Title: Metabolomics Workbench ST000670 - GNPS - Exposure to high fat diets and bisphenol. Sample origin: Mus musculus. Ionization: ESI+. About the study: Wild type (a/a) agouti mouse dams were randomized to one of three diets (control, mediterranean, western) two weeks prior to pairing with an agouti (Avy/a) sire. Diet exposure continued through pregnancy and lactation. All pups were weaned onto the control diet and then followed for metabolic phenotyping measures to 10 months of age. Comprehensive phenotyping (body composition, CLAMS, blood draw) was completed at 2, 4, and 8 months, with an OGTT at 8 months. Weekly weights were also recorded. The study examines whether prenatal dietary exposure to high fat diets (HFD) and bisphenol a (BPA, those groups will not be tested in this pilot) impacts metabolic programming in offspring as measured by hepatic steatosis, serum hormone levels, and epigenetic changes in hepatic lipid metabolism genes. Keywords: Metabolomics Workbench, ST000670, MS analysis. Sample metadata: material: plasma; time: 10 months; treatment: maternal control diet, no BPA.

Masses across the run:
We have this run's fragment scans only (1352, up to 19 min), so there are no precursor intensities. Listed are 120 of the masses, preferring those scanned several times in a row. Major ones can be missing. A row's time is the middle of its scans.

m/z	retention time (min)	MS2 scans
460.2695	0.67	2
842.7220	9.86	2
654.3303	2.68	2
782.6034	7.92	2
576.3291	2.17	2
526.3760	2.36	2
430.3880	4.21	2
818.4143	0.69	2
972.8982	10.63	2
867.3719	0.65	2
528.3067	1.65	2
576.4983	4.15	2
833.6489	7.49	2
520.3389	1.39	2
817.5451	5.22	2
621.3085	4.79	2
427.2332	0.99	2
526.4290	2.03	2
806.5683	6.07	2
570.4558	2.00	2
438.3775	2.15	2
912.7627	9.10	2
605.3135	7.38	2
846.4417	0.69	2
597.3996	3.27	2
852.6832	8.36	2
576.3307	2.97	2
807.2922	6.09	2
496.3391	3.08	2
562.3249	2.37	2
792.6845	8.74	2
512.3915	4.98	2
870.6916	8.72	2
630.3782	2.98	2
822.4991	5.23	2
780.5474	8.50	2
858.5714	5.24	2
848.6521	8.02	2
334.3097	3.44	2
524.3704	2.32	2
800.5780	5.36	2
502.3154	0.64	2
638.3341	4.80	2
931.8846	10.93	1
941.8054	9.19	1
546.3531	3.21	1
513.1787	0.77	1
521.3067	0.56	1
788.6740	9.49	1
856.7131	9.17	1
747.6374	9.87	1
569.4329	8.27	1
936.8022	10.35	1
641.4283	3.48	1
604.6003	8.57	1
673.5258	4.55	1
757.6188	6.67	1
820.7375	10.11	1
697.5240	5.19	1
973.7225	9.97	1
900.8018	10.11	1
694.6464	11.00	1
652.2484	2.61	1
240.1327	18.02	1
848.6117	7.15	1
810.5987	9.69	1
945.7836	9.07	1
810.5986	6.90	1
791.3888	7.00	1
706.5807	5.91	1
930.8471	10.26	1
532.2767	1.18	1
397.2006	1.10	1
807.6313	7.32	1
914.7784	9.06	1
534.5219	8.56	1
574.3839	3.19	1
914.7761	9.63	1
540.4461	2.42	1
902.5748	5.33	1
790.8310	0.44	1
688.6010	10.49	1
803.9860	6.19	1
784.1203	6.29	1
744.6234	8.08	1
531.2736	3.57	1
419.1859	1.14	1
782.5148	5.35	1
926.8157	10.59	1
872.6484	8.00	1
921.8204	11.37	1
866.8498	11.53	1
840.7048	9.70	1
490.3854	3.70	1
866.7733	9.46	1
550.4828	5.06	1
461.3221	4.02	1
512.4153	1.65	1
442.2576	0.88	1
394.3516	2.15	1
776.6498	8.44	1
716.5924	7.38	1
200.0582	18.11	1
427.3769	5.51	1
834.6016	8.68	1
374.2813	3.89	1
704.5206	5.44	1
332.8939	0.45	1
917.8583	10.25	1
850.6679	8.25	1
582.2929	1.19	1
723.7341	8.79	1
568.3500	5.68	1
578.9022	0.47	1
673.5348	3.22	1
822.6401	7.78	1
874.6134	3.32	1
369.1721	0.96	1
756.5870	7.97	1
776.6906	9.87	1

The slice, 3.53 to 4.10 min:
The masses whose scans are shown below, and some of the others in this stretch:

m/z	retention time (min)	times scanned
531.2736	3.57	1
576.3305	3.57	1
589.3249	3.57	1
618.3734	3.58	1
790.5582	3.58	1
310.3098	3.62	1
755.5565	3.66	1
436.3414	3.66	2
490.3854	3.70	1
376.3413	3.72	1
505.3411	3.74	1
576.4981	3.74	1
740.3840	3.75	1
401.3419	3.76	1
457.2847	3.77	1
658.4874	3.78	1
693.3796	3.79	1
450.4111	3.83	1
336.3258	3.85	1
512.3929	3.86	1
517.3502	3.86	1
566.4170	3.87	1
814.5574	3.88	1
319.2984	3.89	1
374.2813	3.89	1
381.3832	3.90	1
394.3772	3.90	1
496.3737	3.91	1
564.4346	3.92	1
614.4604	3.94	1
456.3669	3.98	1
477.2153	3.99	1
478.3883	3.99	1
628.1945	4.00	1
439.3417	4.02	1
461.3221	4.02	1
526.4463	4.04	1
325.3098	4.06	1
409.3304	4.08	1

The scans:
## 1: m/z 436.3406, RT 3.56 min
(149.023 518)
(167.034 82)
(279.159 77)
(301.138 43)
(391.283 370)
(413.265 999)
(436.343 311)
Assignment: The ion is C26H46NO4+. A better scan would help confirm this.

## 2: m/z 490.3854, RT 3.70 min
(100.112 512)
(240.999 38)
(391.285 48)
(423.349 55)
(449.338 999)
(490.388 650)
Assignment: Best ion formula, uncertain: C30H52NO4+. A better scan would help confirm this.

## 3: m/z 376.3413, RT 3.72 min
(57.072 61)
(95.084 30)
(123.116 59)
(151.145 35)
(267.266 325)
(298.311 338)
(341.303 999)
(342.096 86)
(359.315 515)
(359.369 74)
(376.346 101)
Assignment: The ion is C21H46NO4+. This ion alone may not settle the call.

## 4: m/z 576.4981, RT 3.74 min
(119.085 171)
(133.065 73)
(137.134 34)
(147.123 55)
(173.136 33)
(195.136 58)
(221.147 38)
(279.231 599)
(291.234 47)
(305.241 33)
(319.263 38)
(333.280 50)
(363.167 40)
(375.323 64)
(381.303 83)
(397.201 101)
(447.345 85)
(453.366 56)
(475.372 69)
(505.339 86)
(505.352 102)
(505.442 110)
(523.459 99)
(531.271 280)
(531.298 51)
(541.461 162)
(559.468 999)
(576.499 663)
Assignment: Best ion formula, uncertain: C36H66NO4+.

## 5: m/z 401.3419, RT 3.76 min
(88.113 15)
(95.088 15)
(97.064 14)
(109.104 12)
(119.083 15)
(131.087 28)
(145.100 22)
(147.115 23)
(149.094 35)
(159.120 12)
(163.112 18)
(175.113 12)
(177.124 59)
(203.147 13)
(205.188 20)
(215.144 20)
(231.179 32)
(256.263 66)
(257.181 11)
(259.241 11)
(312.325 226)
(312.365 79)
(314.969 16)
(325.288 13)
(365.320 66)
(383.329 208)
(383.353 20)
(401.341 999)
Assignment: Ion C27H45O2+, likely [M+H]+ of C27H44O2; structure open.

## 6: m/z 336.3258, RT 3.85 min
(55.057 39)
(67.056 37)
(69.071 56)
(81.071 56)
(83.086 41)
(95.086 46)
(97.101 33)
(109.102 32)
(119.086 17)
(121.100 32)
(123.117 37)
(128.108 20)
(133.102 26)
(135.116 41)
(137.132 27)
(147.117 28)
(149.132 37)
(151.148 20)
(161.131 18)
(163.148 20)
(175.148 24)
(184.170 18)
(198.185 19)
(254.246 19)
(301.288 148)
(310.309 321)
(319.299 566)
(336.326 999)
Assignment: The ion is C22H42NO+. A better scan would help confirm this.
Peak assignments:
  336.326: C22H42NO+ (precursor)
  319.299: C22H39O+
  310.309: C20H40NO+
  301.288: C22H37+
  175.148: C13H19+
  149.132: C11H17+
  147.117: C11H15+
  137.132: C10H17+
  133.102: C10H13+
  123.117: C9H15+
  109.102: C8H13+
  97.101: C7H13+
  95.086: C7H11+
  83.086: C6H11+
  81.071: C6H9+

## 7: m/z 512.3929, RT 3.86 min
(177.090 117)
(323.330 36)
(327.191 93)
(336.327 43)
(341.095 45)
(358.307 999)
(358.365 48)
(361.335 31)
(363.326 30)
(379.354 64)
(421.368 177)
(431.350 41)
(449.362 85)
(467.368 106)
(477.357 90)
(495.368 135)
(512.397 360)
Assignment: Best ion formula, uncertain: C29H54NO6+. A better scan would help confirm this.
Peak assignments:
  512.397: C29H54NO6+ (precursor)
  495.368: C29H51O6+
  477.357: C29H49O5+
  449.362: C28H49O4+
  431.350: C28H47O3+
  421.368: C27H49O3+
  336.327: C22H42NO+

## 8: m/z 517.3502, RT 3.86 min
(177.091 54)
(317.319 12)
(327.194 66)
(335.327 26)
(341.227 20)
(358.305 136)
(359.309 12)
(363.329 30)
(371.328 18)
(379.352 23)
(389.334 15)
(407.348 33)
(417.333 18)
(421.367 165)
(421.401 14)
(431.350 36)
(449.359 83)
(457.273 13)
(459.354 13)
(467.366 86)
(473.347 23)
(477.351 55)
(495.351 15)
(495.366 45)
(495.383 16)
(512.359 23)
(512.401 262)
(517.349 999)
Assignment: Best ion formula, uncertain: C29H50NaO6+. This ion alone may not settle the call.

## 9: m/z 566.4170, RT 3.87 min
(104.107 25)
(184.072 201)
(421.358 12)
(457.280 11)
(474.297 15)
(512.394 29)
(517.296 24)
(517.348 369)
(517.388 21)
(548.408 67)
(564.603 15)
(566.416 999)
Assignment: Lipid: LPC 21:0 (C29H60NO7P, [M+H]+). Branching and the place of the chain on the backbone are not determined.
Peak assignments:
  566.416: C29H61NO7P+ (precursor)
  548.408: C29H59NO6P+
  184.072: C5H15NO4P+
  104.107: C5H14NO+

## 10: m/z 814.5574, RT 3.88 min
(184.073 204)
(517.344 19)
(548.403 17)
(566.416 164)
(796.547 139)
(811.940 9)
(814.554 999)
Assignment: Ion C44H81NO10P+, likely [M+H]+ of C44H80NO10P; structure open. Class: Glycerophospholipids.
Peak assignments:
  814.554: C44H81NO10P+ (precursor)
  796.547: C44H79NO9P+
  566.416: C29H61NO7P+
  184.073: C5H15NO4P+

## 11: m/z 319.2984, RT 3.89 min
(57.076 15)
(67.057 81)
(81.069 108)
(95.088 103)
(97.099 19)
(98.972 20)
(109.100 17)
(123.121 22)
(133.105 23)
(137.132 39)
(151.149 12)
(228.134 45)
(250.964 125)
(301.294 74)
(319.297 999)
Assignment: By mass alone: 137.132 C10H17+, 109.100 C8H13+, 81.069 C6H9+. Formula: undetermined. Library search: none.

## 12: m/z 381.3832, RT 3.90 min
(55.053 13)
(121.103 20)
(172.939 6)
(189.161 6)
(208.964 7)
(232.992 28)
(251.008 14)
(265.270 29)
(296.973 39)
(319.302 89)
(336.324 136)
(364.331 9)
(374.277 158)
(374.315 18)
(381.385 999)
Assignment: Best ion formula, uncertain: C24H49N2O+.

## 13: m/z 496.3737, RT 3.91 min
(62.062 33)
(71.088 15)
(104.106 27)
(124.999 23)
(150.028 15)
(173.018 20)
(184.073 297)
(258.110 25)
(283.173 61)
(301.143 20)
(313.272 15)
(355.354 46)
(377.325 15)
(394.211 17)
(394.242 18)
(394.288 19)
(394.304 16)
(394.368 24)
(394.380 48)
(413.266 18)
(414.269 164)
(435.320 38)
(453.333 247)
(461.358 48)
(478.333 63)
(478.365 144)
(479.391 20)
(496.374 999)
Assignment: Best ion formula, uncertain: C25H55NO6P+. A better scan would help confirm this.
Peak assignments:
  496.374: C25H55NO6P+ (precursor)
  478.365: C25H53NO5P+
  453.333: C23H50O6P+
  394.368: C25H48NO2+
  313.272: C19H37O3+
  258.110: C8H21NO6P+
  184.073: C5H15NO4P+
  124.999: C2H6O4P+

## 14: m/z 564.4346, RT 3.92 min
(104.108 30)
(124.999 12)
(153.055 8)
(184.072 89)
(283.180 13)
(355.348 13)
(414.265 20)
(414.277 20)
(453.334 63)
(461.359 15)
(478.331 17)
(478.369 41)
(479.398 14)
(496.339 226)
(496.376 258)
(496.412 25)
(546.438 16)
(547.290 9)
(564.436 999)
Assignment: Ion C30H63NO6P+, likely [M+H]+ of C30H62NO6P; structure open.
Peak assignments:
  564.436: C30H63NO6P+ (precursor)
  496.412: C26H59NO5P+
  496.376: C25H55NO6P+
  478.369: C25H53NO5P+
  478.331: C24H49NO6P+
  453.334: C23H50O6P+
  184.072: C5H15NO4P+
  104.108: C5H14NO+
Chance of each structure for C30H62NO6P [M+H]+:
  CCCCCCCCC=CCCCCCCCCCCCOCC(COP(=O)([O-])OCC[N+](C)(C)C)OC 0.15
  none of these 0.85

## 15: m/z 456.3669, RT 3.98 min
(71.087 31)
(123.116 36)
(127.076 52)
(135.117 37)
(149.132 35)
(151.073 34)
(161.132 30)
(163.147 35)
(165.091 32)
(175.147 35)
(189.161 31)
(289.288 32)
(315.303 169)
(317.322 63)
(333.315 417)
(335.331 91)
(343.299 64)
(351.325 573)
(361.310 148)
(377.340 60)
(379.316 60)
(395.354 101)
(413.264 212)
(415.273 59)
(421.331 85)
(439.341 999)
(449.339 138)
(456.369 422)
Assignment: The ion is C26H50NO5+.
Peak assignments:
  456.369: C26H50NO5+ (precursor)
  439.341: C26H47O5+
  421.331: C26H45O4+
  395.354: C25H47O3+
  377.340: C25H45O2+
  361.310: C24H41O2+
  351.325: C23H43O2+
  343.299: C24H39O+
  335.331: C23H43O+
  333.315: C23H41O+
  315.303: C23H39+
  127.076: C7H11O2+

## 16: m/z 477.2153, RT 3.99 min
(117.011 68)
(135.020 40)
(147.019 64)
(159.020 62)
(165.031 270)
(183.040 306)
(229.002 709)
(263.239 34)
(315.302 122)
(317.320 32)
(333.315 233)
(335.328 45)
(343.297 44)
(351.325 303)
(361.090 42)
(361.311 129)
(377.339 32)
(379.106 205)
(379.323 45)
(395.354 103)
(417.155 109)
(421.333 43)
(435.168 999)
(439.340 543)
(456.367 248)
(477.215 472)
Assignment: Best ion formula, uncertain: C22H39O7P2+.
Peak assignments:
  477.215: C22H39O7P2+ (precursor)
  435.168: C19H33O7P2+
  379.106: C15H25O7P2+
  229.002: C5H11O6P2+
  165.031: C5H10O4P+
  135.020: C4H8O3P+

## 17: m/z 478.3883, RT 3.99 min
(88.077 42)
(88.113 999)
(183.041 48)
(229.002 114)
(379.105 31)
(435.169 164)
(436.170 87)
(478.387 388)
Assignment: By mass alone: 88.113 C5H14N+. Ranked ion formulas (unconfirmed): C29H52NO4+ 0.39. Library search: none.

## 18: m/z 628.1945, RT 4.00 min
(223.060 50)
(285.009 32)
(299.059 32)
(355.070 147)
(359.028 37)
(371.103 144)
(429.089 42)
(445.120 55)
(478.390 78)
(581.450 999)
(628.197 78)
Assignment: Likely siloxane background ion. A better scan would help confirm this.

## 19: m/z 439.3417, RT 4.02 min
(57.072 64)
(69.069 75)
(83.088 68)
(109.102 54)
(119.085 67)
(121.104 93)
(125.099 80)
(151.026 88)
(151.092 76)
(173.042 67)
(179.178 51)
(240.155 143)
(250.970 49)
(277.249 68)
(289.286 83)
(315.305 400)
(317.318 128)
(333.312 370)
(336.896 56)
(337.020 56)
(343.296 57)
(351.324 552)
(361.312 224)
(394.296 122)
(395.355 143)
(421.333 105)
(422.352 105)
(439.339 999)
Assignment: Mass differences fit H2O to 421.333. By mass alone: 119.085 C9H11+, 109.102 C8H13+, 69.069 C5H9+. Formula: undetermined. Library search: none.

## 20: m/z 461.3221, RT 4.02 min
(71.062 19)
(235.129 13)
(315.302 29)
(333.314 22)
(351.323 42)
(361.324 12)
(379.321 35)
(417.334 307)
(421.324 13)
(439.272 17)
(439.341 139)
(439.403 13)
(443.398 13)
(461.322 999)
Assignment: Ion C26H46NaO5+, likely [M+Na]+ of C26H46O5; structure open. This ion alone may not settle the call.
Peak assignments:
  461.322: C26H46NaO5+ (precursor)
  417.334: C25H46NaO3+
  379.321: C24H43O3+

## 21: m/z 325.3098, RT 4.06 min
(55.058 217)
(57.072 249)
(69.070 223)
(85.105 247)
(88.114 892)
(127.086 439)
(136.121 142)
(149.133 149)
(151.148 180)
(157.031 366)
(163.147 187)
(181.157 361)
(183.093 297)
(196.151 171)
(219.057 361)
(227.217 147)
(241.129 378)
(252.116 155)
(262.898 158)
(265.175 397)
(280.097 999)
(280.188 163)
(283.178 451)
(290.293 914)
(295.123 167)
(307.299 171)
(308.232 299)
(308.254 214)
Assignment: Best ion formula, uncertain: C21H41O2+.

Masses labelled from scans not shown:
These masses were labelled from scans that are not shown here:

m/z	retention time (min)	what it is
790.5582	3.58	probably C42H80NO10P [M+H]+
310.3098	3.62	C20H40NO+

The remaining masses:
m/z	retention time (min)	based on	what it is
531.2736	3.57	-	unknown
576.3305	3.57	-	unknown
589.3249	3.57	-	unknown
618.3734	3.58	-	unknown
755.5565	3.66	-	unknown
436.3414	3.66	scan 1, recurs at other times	probably C26H46NO4+ (perhaps background, or a peak's tail)
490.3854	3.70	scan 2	tentatively C30H52NO4+
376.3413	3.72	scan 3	probably C21H46NO4+
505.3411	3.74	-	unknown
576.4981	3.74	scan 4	tentatively C36H66NO4+
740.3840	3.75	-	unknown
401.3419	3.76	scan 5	probably C27H44O2 [M+H]+
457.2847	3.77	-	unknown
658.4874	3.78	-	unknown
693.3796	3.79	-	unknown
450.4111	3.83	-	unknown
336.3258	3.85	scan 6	probably C22H42NO+
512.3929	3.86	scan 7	tentatively C29H54NO6+
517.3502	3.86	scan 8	tentatively C29H50NaO6+
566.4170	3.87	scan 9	LPC 21:0, C29H60NO7P [M+H]+
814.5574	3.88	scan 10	probably C44H80NO10P [M+H]+
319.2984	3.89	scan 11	unknown
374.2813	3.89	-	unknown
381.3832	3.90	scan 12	tentatively C24H49N2O+
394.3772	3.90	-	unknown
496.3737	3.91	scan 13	tentatively C25H55NO6P+
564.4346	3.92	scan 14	probably C30H62NO6P [M+H]+
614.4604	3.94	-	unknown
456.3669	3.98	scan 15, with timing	probably [M+NH4]+ of the molecule that gives 461.3221 (C26H46O5)
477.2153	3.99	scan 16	tentatively C22H39O7P2+
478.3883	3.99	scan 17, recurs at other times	unknown (perhaps background, or a peak's tail)
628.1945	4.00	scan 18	probably a siloxane background ion
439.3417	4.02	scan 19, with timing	probably [M+H]+ of the molecule that gives 461.3221 (C26H46O5)
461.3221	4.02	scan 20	probably C26H46O5 [M+Na]+
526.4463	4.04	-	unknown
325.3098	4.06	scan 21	tentatively C21H41O2+
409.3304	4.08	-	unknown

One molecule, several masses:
- At 4.02 min, 3 masses probably come from one molecule, C26H46O5: 461.3221 [M+Na]+, 439.3417 [M+H]+ and 456.3669 [M+NH4]+.